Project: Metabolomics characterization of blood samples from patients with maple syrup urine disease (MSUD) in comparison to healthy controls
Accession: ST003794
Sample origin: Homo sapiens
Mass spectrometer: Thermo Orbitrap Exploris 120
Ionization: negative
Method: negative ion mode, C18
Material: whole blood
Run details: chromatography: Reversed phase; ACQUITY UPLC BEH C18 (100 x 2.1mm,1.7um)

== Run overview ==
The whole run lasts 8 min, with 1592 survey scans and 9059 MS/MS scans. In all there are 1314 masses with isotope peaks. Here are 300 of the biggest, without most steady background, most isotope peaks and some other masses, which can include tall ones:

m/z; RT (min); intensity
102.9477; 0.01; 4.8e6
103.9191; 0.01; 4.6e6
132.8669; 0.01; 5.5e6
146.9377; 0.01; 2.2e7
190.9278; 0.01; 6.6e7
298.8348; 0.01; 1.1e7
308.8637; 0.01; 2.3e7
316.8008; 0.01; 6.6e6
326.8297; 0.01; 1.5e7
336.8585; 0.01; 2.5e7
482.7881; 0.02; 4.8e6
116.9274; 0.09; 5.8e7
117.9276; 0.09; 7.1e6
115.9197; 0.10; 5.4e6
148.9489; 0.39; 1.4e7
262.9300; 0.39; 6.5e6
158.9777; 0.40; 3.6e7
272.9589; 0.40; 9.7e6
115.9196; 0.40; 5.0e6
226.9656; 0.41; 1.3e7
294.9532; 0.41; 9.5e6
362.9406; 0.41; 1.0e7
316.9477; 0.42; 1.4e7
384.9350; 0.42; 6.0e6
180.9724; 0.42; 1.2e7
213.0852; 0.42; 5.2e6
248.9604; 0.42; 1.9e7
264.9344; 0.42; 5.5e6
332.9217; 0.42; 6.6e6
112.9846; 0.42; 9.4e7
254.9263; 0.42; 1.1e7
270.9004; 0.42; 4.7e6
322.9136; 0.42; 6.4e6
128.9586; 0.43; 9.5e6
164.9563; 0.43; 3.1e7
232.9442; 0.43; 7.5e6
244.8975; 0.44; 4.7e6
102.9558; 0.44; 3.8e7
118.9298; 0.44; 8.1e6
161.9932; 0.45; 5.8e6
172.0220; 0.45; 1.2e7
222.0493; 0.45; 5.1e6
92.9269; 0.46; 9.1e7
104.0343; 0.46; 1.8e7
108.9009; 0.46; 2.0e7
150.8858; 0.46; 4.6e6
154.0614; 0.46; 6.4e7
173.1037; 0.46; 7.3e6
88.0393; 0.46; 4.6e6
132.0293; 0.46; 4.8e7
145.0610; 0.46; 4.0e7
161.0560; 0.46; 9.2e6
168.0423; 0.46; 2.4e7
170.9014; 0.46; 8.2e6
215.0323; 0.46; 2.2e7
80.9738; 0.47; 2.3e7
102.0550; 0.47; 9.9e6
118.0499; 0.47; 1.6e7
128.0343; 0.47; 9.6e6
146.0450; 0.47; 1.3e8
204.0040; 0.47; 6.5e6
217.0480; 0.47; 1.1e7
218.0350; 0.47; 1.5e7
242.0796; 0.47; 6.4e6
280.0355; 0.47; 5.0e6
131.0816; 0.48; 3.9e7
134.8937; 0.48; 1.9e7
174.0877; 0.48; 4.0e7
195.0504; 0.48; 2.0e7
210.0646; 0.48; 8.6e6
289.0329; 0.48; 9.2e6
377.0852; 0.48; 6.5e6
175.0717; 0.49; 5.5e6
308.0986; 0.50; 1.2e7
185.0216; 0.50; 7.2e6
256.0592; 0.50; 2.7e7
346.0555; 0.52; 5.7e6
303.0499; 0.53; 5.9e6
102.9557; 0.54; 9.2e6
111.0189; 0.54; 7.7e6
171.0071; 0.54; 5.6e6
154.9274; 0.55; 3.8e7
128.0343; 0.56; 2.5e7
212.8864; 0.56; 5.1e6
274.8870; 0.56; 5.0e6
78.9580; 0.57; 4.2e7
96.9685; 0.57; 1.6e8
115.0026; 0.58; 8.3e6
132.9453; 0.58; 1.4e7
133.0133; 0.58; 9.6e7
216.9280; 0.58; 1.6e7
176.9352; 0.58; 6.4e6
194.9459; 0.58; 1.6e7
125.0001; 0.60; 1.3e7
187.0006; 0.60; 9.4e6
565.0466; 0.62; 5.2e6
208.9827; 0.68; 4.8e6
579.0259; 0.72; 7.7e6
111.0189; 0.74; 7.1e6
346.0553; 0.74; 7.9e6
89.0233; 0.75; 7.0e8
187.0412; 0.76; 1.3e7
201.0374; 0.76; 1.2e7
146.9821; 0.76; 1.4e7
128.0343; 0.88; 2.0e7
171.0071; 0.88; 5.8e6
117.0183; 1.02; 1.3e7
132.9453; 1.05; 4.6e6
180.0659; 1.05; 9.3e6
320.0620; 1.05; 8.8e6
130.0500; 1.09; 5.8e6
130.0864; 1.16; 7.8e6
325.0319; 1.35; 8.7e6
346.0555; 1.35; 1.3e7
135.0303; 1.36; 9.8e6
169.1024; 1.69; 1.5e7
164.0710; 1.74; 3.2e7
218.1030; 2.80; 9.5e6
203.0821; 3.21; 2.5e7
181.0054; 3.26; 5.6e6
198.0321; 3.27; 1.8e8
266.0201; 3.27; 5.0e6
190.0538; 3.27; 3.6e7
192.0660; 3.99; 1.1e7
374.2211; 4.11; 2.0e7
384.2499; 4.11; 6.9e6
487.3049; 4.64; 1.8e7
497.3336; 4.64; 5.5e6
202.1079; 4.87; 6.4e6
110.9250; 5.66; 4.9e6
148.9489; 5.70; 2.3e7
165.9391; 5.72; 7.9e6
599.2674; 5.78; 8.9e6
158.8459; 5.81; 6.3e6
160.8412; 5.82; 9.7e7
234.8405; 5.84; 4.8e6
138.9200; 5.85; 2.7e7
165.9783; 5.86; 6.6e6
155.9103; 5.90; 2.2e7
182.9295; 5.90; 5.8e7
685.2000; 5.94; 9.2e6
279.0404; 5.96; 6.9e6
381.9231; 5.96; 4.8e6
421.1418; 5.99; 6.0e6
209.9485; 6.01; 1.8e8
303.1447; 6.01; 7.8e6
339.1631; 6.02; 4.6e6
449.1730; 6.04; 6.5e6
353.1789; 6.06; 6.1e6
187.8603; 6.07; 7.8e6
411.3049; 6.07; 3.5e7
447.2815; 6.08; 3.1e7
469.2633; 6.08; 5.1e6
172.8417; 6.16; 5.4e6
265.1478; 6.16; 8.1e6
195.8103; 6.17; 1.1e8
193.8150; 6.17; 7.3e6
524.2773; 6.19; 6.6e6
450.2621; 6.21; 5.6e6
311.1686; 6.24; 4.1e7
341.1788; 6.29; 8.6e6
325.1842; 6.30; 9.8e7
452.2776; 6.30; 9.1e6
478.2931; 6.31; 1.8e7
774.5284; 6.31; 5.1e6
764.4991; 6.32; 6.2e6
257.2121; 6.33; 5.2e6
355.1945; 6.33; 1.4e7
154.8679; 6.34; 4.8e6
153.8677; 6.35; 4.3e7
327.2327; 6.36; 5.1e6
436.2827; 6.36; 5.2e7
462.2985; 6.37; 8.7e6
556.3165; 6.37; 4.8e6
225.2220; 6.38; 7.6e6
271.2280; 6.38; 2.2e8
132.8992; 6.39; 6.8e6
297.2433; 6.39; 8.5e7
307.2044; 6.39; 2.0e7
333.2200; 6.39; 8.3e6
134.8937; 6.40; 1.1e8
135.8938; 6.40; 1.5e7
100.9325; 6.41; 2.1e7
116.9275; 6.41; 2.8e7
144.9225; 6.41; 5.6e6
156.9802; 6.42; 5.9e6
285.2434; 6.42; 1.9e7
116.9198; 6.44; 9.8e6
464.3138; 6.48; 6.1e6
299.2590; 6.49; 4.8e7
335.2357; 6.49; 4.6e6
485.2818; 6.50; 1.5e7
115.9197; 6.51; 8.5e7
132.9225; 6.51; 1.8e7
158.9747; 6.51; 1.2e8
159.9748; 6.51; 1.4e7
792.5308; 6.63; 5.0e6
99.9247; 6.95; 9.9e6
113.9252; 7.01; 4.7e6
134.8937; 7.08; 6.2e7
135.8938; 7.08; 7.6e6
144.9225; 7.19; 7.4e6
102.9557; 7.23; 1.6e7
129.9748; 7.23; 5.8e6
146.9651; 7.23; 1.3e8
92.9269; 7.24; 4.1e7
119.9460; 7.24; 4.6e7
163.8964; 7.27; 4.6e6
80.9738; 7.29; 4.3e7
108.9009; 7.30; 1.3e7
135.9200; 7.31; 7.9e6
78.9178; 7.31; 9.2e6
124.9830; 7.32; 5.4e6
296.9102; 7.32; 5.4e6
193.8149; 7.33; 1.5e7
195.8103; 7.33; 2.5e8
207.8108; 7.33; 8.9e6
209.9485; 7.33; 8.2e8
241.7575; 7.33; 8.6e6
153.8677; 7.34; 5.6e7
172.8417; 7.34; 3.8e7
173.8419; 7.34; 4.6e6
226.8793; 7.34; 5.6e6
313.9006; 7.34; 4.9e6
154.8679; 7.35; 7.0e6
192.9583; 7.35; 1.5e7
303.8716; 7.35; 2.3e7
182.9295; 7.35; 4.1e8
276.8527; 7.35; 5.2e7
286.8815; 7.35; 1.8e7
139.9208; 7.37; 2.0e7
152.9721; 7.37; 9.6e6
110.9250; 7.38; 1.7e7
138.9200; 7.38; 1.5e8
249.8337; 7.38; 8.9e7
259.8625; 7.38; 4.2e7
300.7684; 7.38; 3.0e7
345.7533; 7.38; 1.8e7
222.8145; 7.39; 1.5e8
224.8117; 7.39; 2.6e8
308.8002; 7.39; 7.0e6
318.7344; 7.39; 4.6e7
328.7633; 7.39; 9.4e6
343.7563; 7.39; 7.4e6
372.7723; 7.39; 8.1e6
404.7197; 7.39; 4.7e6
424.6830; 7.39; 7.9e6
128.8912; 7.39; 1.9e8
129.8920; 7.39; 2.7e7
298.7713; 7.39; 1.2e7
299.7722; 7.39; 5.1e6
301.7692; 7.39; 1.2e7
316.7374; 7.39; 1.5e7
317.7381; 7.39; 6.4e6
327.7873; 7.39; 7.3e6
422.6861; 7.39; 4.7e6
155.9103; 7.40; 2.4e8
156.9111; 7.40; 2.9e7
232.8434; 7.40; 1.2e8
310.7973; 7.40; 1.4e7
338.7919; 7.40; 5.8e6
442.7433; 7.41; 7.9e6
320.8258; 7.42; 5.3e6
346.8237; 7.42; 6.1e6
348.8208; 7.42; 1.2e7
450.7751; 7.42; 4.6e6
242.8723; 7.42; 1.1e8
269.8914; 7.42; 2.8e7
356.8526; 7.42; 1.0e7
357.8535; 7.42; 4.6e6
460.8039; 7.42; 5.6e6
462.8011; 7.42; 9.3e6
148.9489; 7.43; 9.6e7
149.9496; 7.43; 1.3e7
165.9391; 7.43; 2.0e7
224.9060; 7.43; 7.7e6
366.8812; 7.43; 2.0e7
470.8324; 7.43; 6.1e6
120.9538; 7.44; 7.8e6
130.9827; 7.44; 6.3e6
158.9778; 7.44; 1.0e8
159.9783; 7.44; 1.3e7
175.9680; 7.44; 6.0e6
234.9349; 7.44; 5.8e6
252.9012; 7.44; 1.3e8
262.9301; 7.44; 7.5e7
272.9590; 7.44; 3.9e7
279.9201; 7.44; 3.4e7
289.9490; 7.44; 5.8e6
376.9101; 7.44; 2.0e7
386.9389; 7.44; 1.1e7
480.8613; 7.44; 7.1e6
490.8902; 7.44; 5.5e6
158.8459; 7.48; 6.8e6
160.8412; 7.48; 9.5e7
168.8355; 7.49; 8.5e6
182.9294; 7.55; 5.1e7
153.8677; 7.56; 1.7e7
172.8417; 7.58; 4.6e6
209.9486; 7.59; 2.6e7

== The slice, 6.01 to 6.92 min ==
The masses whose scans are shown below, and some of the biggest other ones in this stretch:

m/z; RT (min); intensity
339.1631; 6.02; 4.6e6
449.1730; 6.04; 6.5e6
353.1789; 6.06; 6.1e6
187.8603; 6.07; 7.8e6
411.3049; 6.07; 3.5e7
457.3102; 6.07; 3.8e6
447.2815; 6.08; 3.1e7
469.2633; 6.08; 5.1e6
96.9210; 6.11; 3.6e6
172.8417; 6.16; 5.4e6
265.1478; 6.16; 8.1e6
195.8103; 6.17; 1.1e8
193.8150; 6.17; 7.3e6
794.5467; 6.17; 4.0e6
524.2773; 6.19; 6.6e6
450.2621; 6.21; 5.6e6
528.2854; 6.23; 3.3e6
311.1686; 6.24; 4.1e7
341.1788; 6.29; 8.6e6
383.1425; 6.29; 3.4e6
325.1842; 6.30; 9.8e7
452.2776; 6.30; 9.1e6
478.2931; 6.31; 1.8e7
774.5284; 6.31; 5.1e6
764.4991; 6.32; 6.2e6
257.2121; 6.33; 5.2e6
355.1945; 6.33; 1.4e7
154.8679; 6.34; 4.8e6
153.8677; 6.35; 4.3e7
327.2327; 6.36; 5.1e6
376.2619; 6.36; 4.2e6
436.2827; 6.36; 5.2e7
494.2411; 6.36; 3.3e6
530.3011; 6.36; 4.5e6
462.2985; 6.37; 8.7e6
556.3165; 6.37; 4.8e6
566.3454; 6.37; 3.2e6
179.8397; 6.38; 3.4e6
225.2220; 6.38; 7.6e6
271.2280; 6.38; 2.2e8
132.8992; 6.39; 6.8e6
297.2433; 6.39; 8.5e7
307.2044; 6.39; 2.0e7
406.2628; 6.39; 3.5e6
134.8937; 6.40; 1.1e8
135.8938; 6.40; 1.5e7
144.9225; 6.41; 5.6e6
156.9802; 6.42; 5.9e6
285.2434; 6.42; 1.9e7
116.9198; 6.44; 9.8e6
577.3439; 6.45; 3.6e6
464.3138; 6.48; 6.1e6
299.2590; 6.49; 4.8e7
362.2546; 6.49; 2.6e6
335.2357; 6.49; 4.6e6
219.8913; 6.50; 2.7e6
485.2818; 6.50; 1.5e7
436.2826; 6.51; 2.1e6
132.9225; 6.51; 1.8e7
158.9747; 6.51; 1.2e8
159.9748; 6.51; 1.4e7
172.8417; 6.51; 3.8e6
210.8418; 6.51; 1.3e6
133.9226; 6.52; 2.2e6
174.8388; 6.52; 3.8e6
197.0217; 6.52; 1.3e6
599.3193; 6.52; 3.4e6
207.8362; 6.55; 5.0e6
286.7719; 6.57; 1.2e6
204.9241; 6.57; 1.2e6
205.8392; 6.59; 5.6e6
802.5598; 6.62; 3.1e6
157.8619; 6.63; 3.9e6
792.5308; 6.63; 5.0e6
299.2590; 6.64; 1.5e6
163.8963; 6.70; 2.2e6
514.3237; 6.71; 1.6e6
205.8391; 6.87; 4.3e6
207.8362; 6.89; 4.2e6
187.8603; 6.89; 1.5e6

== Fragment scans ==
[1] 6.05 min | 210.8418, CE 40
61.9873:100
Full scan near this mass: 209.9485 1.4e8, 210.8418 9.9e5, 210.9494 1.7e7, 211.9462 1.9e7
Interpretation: Reads as inorganic or metal-containing ion. The spectrum may be mixed.

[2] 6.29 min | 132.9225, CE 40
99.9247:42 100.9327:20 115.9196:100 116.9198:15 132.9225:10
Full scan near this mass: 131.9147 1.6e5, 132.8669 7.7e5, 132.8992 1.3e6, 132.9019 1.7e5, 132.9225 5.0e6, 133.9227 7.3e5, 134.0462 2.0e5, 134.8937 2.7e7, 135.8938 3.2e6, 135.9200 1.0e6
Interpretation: Reads as inorganic or metal-containing ion.

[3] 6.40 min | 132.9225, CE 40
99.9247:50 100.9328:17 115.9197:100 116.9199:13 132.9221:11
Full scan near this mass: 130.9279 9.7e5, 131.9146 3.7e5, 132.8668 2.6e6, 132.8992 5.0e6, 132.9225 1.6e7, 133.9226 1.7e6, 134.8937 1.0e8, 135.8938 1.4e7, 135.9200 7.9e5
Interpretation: Reads as inorganic or metal-containing ion.

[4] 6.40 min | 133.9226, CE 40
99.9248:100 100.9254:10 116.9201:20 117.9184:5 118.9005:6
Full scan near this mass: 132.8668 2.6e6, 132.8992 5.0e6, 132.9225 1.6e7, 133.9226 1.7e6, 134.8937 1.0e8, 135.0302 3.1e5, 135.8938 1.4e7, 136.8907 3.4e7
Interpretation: Reads as inorganic or metal-containing ion.

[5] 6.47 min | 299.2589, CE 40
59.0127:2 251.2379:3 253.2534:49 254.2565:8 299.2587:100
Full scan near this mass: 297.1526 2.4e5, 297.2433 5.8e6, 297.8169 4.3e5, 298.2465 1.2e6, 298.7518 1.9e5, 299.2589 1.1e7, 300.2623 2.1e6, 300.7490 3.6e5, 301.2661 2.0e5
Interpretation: Composition C18H35O3-; not identified further. This scan alone may not settle the call.

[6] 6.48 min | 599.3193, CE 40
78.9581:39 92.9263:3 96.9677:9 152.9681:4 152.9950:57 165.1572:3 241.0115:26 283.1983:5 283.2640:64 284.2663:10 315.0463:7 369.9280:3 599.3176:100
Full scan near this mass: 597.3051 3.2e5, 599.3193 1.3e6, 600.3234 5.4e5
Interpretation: Level 3: LPI 18:0 | C27H53O12P | [M-H]-.
Annotated peaks:
- 599.3176 C27H52O12P- precursor
- 315.0463 C9H16O10P-
- 152.9950 C3H6O5P-
- 78.9581 O3P-

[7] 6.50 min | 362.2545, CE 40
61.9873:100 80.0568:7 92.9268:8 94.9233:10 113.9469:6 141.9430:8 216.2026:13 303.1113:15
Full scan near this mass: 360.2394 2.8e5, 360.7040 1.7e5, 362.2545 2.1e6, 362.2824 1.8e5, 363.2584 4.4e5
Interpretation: Comes out with scan 5, and the two masses fit one molecule, C18H36O3, as [M-H]- there and [M+NO3]- here. So this ion is probably C18H36NO6-.

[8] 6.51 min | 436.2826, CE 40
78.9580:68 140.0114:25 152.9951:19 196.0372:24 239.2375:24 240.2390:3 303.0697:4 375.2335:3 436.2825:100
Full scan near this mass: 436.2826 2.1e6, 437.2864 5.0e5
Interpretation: Composition C21H43NO6P-; not identified further.
Annotated peaks:
- 436.2825 C21H43NO6P- precursor
- 196.0372 C5H11NO5P-
- 152.9951 C3H6O5P-
- 140.0114 C2H7NO4P-
- 78.9580 O3P-

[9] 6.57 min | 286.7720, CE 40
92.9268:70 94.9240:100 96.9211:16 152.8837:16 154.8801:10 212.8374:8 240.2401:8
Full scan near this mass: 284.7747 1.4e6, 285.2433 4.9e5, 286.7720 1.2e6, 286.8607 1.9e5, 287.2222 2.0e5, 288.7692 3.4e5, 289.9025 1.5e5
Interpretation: Reads as inorganic or metal-containing ion.

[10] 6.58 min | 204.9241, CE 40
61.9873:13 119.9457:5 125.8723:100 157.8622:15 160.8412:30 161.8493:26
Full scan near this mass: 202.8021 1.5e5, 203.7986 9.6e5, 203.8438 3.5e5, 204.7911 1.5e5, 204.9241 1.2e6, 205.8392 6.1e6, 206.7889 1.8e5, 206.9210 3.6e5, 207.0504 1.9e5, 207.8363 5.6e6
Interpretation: Reads as inorganic or metal-containing ion.

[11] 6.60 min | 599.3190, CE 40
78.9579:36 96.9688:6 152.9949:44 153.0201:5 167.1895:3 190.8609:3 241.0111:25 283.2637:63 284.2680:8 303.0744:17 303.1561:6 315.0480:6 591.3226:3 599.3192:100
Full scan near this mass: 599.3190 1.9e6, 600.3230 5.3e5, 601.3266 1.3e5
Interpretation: LPI 18:0, C27H53O12P, [M-H]-; lysophosphatidylinositol by its class-specific fragments.
Annotated peaks:
- 599.3192 C27H52O12P- precursor
- 303.1561 C11H28O7P-
- 241.0111 C6H10O8P-
- 152.9949 C3H6O5P-
- 96.9688 H2O4P-
- 78.9579 O3P-

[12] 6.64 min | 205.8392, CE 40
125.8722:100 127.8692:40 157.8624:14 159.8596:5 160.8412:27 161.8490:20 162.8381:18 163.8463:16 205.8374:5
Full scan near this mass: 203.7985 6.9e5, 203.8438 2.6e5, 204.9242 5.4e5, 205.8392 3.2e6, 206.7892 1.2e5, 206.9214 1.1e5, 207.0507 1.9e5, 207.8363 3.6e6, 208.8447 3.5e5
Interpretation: Reads as inorganic or metal-containing ion.

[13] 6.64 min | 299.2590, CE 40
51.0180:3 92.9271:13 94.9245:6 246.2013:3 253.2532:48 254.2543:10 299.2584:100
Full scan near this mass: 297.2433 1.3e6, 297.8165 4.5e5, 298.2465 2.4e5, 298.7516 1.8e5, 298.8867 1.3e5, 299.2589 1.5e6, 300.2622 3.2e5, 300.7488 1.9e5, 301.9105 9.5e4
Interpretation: Composition C18H35O3-; not identified further. This scan alone may not settle the call.

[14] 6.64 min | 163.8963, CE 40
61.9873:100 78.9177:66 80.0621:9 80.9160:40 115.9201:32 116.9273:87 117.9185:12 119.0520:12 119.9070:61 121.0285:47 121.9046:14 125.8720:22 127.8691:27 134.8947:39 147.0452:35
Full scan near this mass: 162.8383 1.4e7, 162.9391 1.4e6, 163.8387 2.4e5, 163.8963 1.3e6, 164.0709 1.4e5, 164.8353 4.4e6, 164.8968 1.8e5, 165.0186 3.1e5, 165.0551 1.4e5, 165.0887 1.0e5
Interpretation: Reads as inorganic or metal-containing ion.

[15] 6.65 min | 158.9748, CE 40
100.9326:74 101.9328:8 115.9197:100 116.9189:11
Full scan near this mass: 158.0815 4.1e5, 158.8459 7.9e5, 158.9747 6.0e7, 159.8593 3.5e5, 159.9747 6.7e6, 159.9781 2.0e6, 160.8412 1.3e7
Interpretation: Reads as inorganic or metal-containing ion.

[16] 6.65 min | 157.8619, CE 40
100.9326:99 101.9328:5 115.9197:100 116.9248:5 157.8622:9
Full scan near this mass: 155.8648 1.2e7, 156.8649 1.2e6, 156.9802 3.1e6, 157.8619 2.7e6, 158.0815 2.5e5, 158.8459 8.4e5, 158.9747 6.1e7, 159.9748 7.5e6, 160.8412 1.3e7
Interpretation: Reads as inorganic or metal-containing ion.

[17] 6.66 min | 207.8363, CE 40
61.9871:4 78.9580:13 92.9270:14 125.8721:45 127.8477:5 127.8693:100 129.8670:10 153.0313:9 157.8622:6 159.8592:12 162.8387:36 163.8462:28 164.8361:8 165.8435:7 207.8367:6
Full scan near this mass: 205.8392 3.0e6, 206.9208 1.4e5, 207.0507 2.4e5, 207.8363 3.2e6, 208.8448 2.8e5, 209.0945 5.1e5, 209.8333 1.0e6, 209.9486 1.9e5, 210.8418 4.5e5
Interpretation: Reads as inorganic or metal-containing ion.

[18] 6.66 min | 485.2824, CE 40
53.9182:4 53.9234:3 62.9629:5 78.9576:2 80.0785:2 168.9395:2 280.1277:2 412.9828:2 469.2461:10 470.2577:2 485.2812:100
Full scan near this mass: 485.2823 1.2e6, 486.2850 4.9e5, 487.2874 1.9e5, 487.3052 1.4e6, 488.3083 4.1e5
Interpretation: Best ion formula, uncertain: C29H42O4P-. This scan alone may not settle the call.
Annotated peaks:
- 485.2812 C29H42O4P- precursor
- 470.2577 C28H39O4P-•
- 469.2461 C28H38O4P- (CH4 lost)
- 78.9576 O3P-
Candidates for C29H43O4P [M-H]-, with the chance of each:
- CC(C)(C)c1cc2c(c(C(C)(C)C)c1)OP(=O)(O)Oc1c(cc(C(C)(C)C)cc1C(C)(C)C)C2, p=0.27
- CC(C)(C)c1cc(C(C)(C)C)c2cc1Cc1cc(c(C(C)(C)C)cc1C(C)(C)C)OP(=O)(O)O2, p=0.05
- CC(C)Cc1cc2c(c(C(C)(C)C)c1)OP(=O)(O)Oc1c(cc(CC(C)C)cc1C(C)(C)C)C2, p=0.04
- something else, p=0.64

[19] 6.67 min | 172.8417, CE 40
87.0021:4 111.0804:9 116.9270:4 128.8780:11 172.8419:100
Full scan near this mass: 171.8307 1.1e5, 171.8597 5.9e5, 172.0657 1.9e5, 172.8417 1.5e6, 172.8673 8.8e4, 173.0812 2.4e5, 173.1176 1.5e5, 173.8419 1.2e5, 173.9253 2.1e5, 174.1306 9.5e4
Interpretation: Reads as inorganic or metal-containing ion. This scan alone may not settle the call.

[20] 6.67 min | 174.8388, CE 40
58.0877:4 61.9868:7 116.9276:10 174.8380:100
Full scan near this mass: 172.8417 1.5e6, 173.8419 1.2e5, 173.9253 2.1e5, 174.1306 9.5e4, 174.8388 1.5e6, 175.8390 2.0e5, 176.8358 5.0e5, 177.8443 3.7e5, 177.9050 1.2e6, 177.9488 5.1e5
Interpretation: Reads as inorganic or metal-containing ion. This scan alone may not settle the call.

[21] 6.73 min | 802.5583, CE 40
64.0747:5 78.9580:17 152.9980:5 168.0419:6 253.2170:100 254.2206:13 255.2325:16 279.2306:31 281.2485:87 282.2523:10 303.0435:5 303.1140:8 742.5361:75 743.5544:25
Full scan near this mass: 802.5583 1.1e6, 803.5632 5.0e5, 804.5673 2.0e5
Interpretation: PC 16:1_18:1, C42H80NO8P, [M+HCOO]-; phosphatidylcholine by its class-specific fragments.
Annotated peaks:
- 743.5544 C42H80O8P- (CHNO2 lost)
- 742.5361 C41H77NO8P- (C2H4O2 lost)
- 303.1140 C17H20O3P-
- 279.2306 C18H31O2-
- 168.0419 C4H11NO4P-
- 78.9580 O3P-

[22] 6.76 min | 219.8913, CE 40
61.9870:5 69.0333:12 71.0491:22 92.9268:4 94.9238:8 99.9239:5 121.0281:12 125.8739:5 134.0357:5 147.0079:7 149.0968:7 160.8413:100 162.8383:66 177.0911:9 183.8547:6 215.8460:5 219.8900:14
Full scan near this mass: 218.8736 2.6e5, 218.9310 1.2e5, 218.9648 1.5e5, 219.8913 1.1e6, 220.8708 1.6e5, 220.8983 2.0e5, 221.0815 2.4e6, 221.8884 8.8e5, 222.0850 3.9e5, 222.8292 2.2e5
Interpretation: Reads as inorganic or metal-containing ion.

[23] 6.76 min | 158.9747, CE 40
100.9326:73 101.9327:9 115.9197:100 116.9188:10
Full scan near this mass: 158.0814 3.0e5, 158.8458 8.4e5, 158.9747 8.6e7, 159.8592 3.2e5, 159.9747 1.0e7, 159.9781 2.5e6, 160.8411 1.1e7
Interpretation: Reads as inorganic or metal-containing ion.

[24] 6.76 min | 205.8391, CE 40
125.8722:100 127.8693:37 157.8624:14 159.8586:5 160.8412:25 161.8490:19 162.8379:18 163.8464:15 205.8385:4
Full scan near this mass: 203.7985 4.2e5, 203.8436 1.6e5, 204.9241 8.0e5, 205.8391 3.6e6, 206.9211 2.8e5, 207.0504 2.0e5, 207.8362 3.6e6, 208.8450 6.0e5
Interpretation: Reads as inorganic or metal-containing ion.

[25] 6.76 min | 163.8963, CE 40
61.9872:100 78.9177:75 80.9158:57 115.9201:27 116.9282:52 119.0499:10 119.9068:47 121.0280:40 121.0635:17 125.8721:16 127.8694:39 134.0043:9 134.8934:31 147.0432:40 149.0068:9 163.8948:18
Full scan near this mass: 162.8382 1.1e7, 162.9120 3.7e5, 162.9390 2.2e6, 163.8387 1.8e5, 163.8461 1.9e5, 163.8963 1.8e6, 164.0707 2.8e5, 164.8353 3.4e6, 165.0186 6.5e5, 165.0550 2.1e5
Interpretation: Reads as inorganic or metal-containing ion.

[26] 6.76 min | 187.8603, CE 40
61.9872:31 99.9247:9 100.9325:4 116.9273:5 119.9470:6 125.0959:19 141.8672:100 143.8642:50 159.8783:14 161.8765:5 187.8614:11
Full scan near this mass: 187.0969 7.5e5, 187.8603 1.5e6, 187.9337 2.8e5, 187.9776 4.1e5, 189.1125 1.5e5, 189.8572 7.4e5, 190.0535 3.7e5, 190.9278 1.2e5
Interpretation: Reads as inorganic or metal-containing ion.

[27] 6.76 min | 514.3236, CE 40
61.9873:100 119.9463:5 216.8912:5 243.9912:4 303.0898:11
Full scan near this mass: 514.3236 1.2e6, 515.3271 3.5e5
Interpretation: Tentative formulas, best first: C23H48NO11- 0.28.

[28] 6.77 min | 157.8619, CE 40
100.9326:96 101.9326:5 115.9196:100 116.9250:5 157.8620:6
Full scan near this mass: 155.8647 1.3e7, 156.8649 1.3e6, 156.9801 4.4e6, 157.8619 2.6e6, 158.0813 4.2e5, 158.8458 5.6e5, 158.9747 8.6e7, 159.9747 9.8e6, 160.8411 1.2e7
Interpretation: Reads as inorganic or metal-containing ion.

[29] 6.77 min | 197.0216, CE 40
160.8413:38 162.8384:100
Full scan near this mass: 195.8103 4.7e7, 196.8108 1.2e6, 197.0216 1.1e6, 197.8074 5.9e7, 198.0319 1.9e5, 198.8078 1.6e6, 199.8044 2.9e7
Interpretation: Reads as inorganic or metal-containing ion. The spectrum may be mixed.

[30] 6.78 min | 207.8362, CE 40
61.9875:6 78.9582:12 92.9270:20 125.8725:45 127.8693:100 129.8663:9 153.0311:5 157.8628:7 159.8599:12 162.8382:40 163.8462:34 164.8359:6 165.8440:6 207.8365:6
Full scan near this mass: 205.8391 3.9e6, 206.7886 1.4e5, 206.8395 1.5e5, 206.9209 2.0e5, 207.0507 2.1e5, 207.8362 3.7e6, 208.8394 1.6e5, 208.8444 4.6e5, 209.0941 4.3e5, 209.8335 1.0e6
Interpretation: Reads as inorganic or metal-containing ion.

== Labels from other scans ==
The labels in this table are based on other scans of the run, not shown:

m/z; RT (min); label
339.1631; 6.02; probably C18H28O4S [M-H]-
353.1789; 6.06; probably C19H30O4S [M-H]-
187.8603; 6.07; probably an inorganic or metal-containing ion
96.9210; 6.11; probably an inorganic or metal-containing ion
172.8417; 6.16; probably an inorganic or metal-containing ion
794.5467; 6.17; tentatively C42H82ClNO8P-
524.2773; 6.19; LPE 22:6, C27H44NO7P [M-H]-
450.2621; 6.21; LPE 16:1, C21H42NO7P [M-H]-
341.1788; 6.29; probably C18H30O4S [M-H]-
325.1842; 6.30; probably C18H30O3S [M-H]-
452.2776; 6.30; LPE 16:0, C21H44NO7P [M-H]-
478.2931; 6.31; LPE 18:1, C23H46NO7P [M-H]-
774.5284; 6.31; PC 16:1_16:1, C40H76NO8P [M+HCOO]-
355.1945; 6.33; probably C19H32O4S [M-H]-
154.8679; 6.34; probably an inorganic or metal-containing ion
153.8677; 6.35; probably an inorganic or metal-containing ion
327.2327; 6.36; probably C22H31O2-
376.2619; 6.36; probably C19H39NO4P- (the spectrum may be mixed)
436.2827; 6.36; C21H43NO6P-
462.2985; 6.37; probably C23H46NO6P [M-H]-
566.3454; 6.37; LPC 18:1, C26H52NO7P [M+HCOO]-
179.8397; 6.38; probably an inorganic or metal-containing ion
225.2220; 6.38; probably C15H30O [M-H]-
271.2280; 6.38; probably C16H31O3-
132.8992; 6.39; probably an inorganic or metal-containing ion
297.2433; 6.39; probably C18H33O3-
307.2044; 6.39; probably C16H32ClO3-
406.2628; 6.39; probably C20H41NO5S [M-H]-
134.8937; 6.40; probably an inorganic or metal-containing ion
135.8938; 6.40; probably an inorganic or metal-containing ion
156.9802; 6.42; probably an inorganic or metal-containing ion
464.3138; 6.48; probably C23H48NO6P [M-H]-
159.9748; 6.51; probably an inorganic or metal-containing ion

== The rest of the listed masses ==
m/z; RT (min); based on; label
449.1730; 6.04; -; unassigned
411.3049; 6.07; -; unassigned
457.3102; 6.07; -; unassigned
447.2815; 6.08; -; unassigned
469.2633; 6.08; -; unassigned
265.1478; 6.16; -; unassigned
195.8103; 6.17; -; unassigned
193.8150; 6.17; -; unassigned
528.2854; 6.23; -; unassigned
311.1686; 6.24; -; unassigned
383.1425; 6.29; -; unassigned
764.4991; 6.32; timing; probably [M+Cl]- of the molecule that gives 774.5284 (PC 16:1_16:1)
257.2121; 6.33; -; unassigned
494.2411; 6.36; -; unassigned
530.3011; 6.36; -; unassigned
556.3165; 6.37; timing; probably [M+Cl]- of the molecule that gives 566.3454 (LPC 18:1)
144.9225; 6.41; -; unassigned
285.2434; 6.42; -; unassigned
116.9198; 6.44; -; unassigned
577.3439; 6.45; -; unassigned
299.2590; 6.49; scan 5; probably C18H35O3-, which with 335.2357 and 362.2546 fits [M-H]- of C18H36O3
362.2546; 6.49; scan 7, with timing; probably [M+NO3]- of the molecule that gives 299.2590 (C18H36O3)
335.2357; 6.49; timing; probably [M+Cl]- of the molecule that gives 299.2590 (C18H36O3)
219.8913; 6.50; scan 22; probably an inorganic or metal-containing ion
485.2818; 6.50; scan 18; tentatively C29H42O4P-
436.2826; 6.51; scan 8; C21H43NO6P-
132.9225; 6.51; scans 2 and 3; probably an inorganic or metal-containing ion
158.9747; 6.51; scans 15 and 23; probably an inorganic or metal-containing ion
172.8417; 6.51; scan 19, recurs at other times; probably an inorganic or metal-containing ion (perhaps background, or a peak's tail)
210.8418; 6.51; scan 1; probably an inorganic or metal-containing ion
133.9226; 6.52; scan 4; probably an inorganic or metal-containing ion
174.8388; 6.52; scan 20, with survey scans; probably an isotope peak of 172.8417
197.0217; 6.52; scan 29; probably an inorganic or metal-containing ion
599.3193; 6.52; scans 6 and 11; LPI 18:0, C27H53O12P [M-H]-
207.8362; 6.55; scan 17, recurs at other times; probably an inorganic or metal-containing ion (perhaps background, or a peak's tail)
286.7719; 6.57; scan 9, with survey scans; probably an isotope peak of 284.7748
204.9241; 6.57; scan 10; probably an inorganic or metal-containing ion
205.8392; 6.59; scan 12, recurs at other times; probably an inorganic or metal-containing ion (perhaps background, or a peak's tail)
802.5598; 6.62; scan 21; PC 16:1_18:1, C42H80NO8P [M+HCOO]-
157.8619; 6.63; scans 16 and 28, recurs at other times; probably an inorganic or metal-containing ion (perhaps background, or a peak's tail)
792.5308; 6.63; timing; probably [M+Cl]- of the molecule that gives 802.5598 (PC 16:1_18:1)
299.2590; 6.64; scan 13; probably C18H35O3-
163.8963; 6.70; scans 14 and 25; probably an inorganic or metal-containing ion
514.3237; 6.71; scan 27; unassigned
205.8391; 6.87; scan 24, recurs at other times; probably an inorganic or metal-containing ion (perhaps background, or a peak's tail)
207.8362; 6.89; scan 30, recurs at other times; probably an inorganic or metal-containing ion (perhaps background, or a peak's tail)
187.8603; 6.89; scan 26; probably an inorganic or metal-containing ion

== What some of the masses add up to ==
- At 6.31 min, 2 masses probably come from one molecule, PC 16:1_16:1 (C40H76NO8P): 774.5284 [M+HCOO]- and 764.4991 [M+Cl]-.
- At 6.37 min, 2 masses probably come from one molecule, LPC 18:1 (C26H52NO7P): 566.3454 [M+HCOO]- and 556.3165 [M+Cl]-.
- At 6.49 min, 3 masses probably come from one molecule, C18H36O3: 299.2590 [M-H]-, 335.2357 [M+Cl]- and 362.2546 [M+NO3]-.
- At 6.62 min, 2 masses probably come from one molecule, PC 16:1_18:1 (C42H80NO8P): 802.5598 [M+HCOO]- and 792.5308 [M+Cl]-.